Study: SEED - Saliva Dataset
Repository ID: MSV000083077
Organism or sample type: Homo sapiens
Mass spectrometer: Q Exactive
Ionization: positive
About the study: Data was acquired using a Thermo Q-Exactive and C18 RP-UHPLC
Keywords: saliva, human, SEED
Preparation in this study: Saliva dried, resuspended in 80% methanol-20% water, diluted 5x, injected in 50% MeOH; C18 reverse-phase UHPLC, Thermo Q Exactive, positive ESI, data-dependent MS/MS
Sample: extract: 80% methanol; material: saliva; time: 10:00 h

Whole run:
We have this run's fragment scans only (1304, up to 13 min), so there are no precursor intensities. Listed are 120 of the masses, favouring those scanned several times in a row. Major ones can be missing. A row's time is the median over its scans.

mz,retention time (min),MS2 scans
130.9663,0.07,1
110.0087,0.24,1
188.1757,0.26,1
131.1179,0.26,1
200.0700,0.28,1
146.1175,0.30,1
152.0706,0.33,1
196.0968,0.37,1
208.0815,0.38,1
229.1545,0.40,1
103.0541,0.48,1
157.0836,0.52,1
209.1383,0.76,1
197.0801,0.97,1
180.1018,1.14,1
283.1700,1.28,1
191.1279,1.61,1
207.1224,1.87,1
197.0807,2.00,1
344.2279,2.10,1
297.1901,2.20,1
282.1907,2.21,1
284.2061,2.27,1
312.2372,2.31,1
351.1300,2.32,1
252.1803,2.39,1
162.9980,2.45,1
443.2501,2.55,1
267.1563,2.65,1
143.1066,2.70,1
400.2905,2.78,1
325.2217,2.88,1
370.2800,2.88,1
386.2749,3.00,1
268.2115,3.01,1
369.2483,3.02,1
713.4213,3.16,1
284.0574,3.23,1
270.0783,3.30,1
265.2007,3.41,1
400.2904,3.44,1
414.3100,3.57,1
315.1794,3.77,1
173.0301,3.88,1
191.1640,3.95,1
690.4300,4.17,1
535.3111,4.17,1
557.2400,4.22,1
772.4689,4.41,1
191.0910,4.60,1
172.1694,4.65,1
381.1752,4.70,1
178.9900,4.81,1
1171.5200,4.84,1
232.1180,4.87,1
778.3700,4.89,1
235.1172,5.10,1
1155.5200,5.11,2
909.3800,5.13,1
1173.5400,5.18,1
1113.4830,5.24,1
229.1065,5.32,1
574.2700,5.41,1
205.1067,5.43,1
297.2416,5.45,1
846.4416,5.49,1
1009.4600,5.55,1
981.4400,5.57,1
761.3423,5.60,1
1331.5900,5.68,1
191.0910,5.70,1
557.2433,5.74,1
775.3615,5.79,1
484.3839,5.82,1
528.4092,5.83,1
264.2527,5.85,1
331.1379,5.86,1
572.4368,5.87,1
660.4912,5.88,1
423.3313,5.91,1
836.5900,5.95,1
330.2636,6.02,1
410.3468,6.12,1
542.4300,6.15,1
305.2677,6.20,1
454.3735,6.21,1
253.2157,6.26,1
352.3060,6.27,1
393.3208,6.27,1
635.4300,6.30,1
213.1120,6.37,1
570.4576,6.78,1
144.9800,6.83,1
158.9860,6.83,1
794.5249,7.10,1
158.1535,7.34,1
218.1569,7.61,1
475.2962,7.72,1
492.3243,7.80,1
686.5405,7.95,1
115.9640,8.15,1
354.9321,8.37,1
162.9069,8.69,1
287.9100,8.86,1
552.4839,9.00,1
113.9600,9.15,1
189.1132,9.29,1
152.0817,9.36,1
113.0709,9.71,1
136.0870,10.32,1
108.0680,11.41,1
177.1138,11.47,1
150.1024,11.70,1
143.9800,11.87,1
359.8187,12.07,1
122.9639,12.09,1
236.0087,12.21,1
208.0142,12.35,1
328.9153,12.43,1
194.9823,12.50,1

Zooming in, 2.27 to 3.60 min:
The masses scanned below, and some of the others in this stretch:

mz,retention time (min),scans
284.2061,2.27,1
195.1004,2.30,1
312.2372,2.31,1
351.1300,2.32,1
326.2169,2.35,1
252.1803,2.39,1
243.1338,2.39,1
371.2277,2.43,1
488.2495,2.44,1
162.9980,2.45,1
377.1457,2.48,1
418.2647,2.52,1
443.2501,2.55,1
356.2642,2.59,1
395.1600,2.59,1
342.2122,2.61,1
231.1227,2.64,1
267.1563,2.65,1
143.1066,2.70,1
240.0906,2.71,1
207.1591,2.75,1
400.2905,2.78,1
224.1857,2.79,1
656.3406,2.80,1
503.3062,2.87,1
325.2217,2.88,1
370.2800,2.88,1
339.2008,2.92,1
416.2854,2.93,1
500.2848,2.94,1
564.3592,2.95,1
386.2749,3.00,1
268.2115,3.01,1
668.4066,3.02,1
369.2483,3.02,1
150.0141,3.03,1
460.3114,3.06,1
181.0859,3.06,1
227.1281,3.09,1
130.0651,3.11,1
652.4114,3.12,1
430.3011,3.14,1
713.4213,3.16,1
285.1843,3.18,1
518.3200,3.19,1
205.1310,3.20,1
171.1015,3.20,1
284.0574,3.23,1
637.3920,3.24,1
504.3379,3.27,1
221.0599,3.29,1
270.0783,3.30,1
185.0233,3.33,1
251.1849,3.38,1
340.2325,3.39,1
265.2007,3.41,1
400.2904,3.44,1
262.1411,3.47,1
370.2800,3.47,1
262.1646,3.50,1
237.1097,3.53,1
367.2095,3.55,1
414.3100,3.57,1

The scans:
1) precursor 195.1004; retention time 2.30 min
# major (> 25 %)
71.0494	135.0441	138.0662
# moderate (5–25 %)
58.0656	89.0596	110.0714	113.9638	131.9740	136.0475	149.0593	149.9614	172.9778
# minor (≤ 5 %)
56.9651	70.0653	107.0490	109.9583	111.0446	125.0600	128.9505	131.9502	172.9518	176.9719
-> Ion formula probably C11H15O3+. The call may need more than this one scan.

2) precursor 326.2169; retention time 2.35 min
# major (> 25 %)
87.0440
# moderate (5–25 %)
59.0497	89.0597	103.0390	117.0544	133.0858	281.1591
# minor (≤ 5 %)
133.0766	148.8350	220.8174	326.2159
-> Likely formula C14H28O7 ([M+NH4]+, ion C14H32NO7+).
Peaks: 59.0497 C3H7O+; 87.0440 C4H7O2+; 89.0597 C4H9O2+; 103.0390 C4H7O3+; 117.0544 C5H9O3+; 133.0858 C6H13O3+; 281.1591 C12H25O7+; 326.2159 precursor
Structure candidates for C14H28O7 [M+NH4]+, most likely first: CCOCCOCCOCCOCCOCCOC(C)=O (0.25); other (0.75)

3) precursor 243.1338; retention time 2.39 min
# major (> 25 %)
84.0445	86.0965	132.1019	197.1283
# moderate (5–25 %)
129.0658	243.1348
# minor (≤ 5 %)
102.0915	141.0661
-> Likely formula C11H18N2O4 ([M+H]+, ion C11H19N2O4+).
Peaks: 84.0445 C4H6NO+; 86.0965 C5H12N+; 129.0658 C5H9N2O2+; 132.1019 C6H14NO2+; 197.1283 C10H17N2O2+; 243.1348 precursor
Structure candidates for C11H18N2O4 [M+H]+, most likely first: 3-(5-butan-2-yl-3,6-dioxopiperazin-2-yl)propanoic acid, CCC(C)C1NC(=O)C(CCC(=O)O)NC1=O (0.04); PyroglutamylIsoleucine, CCC(C)C(NC(=O)C1CCC(=O)N1)C(=O)O (0.04); Pyroglutamylleucine, CC(C)CC(NC(=O)C1CCC(=O)N1)C(=O)O (0.04); other (0.88)

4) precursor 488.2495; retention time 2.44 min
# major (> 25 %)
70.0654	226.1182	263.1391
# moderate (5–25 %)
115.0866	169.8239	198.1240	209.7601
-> Composition C24H34N5O6+; not identified further.
Peaks: 70.0654 C4H8N+; 115.0866 C5H11N2O+; 198.1240 C9H16N3O2+; 226.1182 C10H16N3O3+; 263.1391 C14H19N2O3+

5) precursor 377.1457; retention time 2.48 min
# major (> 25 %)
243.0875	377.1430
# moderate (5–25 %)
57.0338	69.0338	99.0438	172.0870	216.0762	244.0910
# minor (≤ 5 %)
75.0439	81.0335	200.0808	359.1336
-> Neutral formula C17H20N4O6 ([M+H]+); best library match Riboflavin, SMILES n1c2n(CC(O)C(O)C(O)CO)c3cc(C)c(C)cc3nc-2c(O)nc1=O.
Peaks: 57.0338 C3H5O+; 69.0338 C4H5O+; 75.0439 C3H7O2+; 81.0335 C5H5O+; 99.0438 C5H7O2+; 172.0870 C10H10N3+; 216.0762 C11H10N3O2+; 243.0875 C12H11N4O2+ (*n1c2nc(=O)nc(O)c-2nc2cc(C)c(C)cc21); 359.1336 C17H19N4O5+; 377.1430 precursor

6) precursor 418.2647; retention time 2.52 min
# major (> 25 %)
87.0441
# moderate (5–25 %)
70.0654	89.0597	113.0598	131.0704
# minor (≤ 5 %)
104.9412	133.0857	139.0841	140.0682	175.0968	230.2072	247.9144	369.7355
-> Ion formula probably C17H40NO10+.
Peaks: 87.0441 C4H7O2+; 89.0597 C4H9O2+; 113.0598 C6H9O2+; 131.0704 C6H11O3+

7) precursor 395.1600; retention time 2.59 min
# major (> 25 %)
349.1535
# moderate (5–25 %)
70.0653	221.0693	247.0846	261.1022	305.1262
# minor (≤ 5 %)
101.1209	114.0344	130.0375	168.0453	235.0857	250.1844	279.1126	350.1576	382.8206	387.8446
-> Ion formula probably C22H23N2O5+.
Peaks: 70.0653 C4H8N+; 247.0846 C13H13NO4+•; 261.1022 C17H13N2O+; 305.1262 C16H19NO5+•; 349.1535 C21H21N2O3+

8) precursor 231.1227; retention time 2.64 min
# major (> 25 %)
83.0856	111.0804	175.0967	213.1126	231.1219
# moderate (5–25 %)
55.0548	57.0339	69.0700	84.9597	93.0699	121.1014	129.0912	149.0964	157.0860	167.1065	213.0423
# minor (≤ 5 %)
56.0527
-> Composition C11H19O5+; not identified further.
Peaks: 55.0548 C4H7+; 57.0339 C3H5O+; 69.0700 C5H9+; 83.0856 C6H11+; 93.0699 C7H9+; 111.0804 C7H11O+; 121.1014 C9H13+; 129.0912 C7H13O2+; 149.0964 C10H13O+; 157.0860 C8H13O3+; 167.1065 C10H15O2+; 175.0967 C8H15O4+; 213.1126 C11H17O4+; 231.1219 precursor

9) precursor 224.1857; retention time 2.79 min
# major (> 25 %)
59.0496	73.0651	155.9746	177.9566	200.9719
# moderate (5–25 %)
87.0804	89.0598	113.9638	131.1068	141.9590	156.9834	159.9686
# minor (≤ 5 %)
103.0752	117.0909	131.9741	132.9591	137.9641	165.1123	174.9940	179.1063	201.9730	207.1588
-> Likely formula C10H22O4 ([M+NH4]+, ion C10H26NO4+).
Peaks: 59.0496 C3H7O+; 73.0651 C4H9O+; 87.0804 C5H11O+; 89.0598 C4H9O2+; 131.1068 C7H15O2+; 207.1588 C10H23O4+
Structure candidates for C10H22O4 [M+NH4]+, most likely first: COCC(C)OCC(C)OCC(C)O (0.10); 3-[3-(3-methoxypropoxy)propoxy]propan-1-ol, COCCCOCCCOCCCO (0.09); other (0.81)

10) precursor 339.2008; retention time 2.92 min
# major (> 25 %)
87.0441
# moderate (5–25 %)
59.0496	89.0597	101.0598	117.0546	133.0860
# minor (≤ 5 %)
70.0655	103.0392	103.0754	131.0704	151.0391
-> Likely formula C15H30O8 ([M+H]+, ion C15H31O8+).
Peaks: 59.0496 C3H7O+; 87.0441 C4H7O2+; 89.0597 C4H9O2+; 101.0598 C5H9O2+; 117.0546 C5H9O3+; 133.0860 C6H13O3+
Structure candidates for C15H30O8 [M+H]+, most likely first: COCCOCCOCCOCCOCCOCCC(=O)OC (0.10); CCOC(=O)COCCOCCOCCOCCOCCOC (0.04); other (0.86)

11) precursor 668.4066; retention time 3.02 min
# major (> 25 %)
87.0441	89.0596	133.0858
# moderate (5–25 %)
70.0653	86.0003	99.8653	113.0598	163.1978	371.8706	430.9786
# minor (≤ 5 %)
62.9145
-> Fragments with one fitting formula: 133.0858 C6H13O3+, 113.0598 C6H9O2+, 89.0596 C4H9O2+, 87.0441 C4H7O2+, 70.0653 C4H8N+. Often a marker: 133.0858 (polyethylene glycol unit), 89.0596 (polyethylene glycol unit); isomers are possible.

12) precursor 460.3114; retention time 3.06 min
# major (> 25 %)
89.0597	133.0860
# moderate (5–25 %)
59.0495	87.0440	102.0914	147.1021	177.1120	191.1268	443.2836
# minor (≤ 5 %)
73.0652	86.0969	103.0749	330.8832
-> Likely formula C20H42O10 ([M+NH4]+, ion C20H46NO10+). Likely class: Organooxygen compounds.
Peaks: 59.0495 C3H7O+; 87.0440 C4H7O2+; 89.0597 C4H9O2+; 133.0860 C6H13O3+; 147.1021 C7H15O3+; 177.1120 C8H17O4+; 443.2836 C20H43O10+

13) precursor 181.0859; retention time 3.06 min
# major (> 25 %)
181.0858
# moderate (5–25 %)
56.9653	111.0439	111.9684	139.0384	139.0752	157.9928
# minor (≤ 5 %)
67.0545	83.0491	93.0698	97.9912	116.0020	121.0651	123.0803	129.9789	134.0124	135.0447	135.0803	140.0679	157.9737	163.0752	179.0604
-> Composition C10H13O3+; not identified further.

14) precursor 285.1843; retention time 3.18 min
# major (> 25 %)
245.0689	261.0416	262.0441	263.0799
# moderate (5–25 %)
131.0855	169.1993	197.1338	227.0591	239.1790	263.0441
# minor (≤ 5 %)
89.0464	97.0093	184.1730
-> Precursor loses CH2O2 to 239.1790. Fragments with one fitting formula: 131.0855 C10H11+.

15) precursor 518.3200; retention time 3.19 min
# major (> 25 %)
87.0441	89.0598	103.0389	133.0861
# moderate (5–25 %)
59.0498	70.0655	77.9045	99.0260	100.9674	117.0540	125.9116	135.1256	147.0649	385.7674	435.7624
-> Likely formula C22H44O12 ([M+NH4]+, ion C22H48NO12+).
Peaks: 59.0498 C3H7O+; 87.0441 C4H7O2+; 89.0598 C4H9O2+; 103.0389 C4H7O3+; 117.0540 C5H9O3+; 133.0861 C6H13O3+; 147.0649 C6H11O4+
Structure candidates for C22H44O12 [M+NH4]+, most likely first: CCOC(=O)COCCOCCOCCOCCOCCOCCOCCOCCOCCO (in silico) (0.20); COC(=O)CCOCCOCCOCCOCCOCCOCCOCCOCCOCCO (0.03); other (0.77)

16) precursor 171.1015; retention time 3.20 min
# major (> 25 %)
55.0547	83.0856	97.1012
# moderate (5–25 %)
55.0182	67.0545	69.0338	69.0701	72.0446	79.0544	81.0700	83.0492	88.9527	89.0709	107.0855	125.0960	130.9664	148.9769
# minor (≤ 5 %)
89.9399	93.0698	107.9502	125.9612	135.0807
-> Composition C9H15O3+; not identified further.
Peaks: 55.0182 C3H3O+; 55.0547 C4H7+; 67.0545 C5H7+; 69.0338 C4H5O+; 69.0701 C5H9+; 79.0544 C6H7+; 81.0700 C6H9+; 83.0492 C5H7O+; 83.0856 C6H11+; 93.0698 C7H9+; 97.1012 C7H13+; 107.0855 C8H11+; 125.0960 C8H13O+

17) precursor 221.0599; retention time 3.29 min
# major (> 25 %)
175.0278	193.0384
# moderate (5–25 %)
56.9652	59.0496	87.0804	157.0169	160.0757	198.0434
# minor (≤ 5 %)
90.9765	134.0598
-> Fragments with one fitting formula: 87.0804 C5H11O+, 59.0496 C3H7O+.

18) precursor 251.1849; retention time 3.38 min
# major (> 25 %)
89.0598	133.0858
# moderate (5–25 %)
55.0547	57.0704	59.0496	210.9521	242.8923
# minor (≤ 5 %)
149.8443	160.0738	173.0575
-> [M+H]+ of C12H26O5, probably Tetraethyleneglycol monobutyl ether, CCCCOCCOCCOCCOCCO. Likely class: Organooxygen compounds.
Peaks: 55.0547 C4H7+; 57.0704 C4H9+ (*CCCC); 59.0496 C3H7O+; 89.0598 C4H9O2+ (*CCOCCO); 133.0858 C6H13O3+ (*CCOCCOCCO)
Structure candidates for C12H26O5 [M+H]+, most likely first: Tetraethyleneglycol monobutyl ether, CCCCOCCOCCOCCOCCO (0.79); other (0.21)

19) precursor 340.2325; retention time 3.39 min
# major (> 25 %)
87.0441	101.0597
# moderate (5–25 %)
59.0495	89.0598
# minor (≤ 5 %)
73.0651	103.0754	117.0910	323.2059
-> Likely formula C15H30O7 ([M+NH4]+, ion C15H34NO7+).
Peaks: 59.0495 C3H7O+; 87.0441 C4H7O2+; 89.0598 C4H9O2+; 101.0597 C5H9O2+

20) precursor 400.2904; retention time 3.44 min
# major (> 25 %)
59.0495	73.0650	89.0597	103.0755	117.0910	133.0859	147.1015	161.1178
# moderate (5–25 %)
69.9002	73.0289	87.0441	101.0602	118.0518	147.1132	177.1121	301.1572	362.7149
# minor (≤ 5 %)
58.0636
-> Likely formula C18H38O8 ([M+NH4]+, ion C18H42NO8+). Likely class: Organooxygen compounds.
Peaks: 59.0495 C3H7O+; 73.0289 C3H5O2+; 73.0650 C4H9O+; 87.0441 C4H7O2+; 89.0597 C4H9O2+; 101.0602 C5H9O2+; 103.0755 C5H11O2+; 117.0910 C6H13O2+; 133.0859 C6H13O3+; 147.1015 C7H15O3+; 161.1178 C8H17O3+; 177.1121 C8H17O4+

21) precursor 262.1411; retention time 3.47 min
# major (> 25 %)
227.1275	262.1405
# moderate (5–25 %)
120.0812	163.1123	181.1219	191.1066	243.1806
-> Composition C13H21NNaO3+; not identified further. Another ion of the same compound would help confirm this.
Peaks: 120.0812 C8H10N+; 163.1123 C11H15O+; 181.1219 C11H17O2+; 191.1066 C12H15O2+; 262.1405 precursor

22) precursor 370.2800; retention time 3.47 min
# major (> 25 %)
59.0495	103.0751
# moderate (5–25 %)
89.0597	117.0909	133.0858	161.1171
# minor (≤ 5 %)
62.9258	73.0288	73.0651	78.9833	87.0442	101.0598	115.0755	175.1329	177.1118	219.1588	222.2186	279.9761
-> Likely formula C17H36O7 ([M+NH4]+, ion C17H40NO7+).
Peaks: 59.0495 C3H7O+; 73.0651 C4H9O+; 87.0442 C4H7O2+; 89.0597 C4H9O2+; 103.0751 C5H11O2+; 117.0909 C6H13O2+; 133.0858 C6H13O3+; 161.1171 C8H17O3+; 175.1329 C9H19O3+; 177.1118 C8H17O4+
Structure candidates for C17H36O7 [M+NH4]+, most likely first: CC(O)COC(C)COC(C)COC(C)COC(C)COCCO (in silico) (0.10); CC(CO)OCC(C)OCC(C)OCC(C)OCC(C)OCCO (in silico) (0.03); other (0.87)

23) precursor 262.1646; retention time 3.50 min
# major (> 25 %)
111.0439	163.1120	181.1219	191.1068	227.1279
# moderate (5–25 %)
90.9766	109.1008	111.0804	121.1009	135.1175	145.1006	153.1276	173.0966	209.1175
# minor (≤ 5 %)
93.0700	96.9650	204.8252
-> Likely formula C12H20O5 ([M+NH4]+, ion C12H24NO5+).
Peaks: 109.1008 C8H13+; 111.0439 C6H7O2+; 111.0804 C7H11O+; 121.1009 C9H13+; 135.1175 C10H15+; 145.1006 C11H13+; 153.1276 C10H17O+; 163.1120 C11H15O+; 173.0966 C12H13O+; 181.1219 C11H17O2+; 191.1068 C12H15O2+; 209.1175 C12H17O3+; 227.1279 C12H19O4+

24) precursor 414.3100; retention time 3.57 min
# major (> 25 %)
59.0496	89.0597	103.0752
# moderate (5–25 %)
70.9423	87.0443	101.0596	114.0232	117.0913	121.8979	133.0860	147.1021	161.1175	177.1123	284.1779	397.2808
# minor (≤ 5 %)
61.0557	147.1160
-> Fragments with one fitting formula: 161.1175 C8H17O3+, 147.1021 C7H15O3+, 133.0860 C6H13O3+, 117.0913 C6H13O2+, 103.0752 C5H11O2+, 101.0596 C5H9O2+, 89.0597 C4H9O2+, 87.0443 C4H7O2+, 59.0496 C3H7O+. Often a marker: 89.0597 (polyethylene glycol unit); isomers are possible.

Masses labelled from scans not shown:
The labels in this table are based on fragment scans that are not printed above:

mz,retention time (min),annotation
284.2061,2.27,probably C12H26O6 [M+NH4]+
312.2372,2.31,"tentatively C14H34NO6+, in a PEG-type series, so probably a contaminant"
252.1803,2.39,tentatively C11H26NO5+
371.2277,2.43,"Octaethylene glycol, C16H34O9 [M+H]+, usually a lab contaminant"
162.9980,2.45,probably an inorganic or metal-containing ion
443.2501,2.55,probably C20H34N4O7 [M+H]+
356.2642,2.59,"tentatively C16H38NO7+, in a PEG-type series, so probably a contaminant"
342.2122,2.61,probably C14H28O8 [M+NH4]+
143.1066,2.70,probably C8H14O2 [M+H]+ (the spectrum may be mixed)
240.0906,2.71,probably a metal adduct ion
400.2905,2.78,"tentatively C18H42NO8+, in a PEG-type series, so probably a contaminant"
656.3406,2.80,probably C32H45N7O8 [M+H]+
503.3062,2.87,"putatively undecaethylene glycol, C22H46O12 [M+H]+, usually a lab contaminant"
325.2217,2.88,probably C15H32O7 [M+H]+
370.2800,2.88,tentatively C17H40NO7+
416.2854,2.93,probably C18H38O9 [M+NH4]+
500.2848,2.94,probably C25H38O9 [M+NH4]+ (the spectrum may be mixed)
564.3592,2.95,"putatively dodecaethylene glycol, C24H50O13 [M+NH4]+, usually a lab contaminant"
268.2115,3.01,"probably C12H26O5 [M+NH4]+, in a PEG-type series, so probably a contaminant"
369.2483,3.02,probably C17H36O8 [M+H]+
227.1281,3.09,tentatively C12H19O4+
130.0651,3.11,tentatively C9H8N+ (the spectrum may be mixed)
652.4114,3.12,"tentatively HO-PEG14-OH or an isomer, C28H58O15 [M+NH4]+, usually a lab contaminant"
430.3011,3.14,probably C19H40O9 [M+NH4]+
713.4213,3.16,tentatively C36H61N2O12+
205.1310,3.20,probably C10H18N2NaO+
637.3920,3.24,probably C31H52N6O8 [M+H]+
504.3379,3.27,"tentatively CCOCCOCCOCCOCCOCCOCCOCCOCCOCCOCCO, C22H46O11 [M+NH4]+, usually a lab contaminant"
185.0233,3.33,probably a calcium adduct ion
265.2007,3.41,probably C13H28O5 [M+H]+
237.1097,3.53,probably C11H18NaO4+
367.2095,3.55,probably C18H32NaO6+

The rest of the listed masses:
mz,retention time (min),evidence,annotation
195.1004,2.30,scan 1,tentatively C11H15O3+
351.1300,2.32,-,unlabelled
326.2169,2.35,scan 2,probably C14H28O7 [M+NH4]+
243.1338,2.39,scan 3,probably C11H18N2O4 [M+H]+
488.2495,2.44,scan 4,C24H34N5O6+
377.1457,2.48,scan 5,"putatively Riboflavin, C17H20N4O6 [M+H]+"
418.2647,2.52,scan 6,tentatively C17H40NO10+
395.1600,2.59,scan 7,tentatively C22H23N2O5+
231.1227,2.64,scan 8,C11H19O5+
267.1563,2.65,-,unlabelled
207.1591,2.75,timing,"probably [M+H]+ of the molecule that gives 224.1857 (C10H22O4), in a PEG-type series, so probably a contaminant"
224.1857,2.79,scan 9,"probably C10H22O4 [M+NH4]+, in a PEG-type series, so probably a contaminant"
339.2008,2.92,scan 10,probably C15H30O8 [M+H]+
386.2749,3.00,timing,probably [M+NH4]+ of the molecule that gives 369.2483 (C17H36O8)
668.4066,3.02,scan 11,unlabelled
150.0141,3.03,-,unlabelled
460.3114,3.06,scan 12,probably C20H42O10 [M+NH4]+
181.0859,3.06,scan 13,probably C10H13O3+
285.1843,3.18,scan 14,unlabelled
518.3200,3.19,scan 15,probably C22H44O12 [M+NH4]+
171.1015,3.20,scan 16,C9H15O3+
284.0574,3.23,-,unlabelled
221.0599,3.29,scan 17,unlabelled
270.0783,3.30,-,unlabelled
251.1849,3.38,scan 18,"likely Tetraethyleneglycol monobutyl ether, C12H26O5 [M+H]+, usually a lab contaminant"
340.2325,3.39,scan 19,probably C15H30O7 [M+NH4]+
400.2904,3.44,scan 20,"probably C18H38O8 [M+NH4]+, in a PEG-type series, so probably a contaminant"
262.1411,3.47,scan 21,probably C13H21NNaO3+
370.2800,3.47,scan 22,probably C17H36O7 [M+NH4]+
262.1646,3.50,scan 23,probably C12H20O5 [M+NH4]+
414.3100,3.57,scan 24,unlabelled

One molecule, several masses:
- At 2.79 min, 2 masses probably come from one molecule, C10H22O4, in a PEG-type series, so probably a contaminant: 224.1857 [M+NH4]+ and 207.1591 [M+H]+.
- At 3.02 min, 2 masses probably come from one molecule, C17H36O8: 369.2483 [M+H]+ and 386.2749 [M+NH4]+.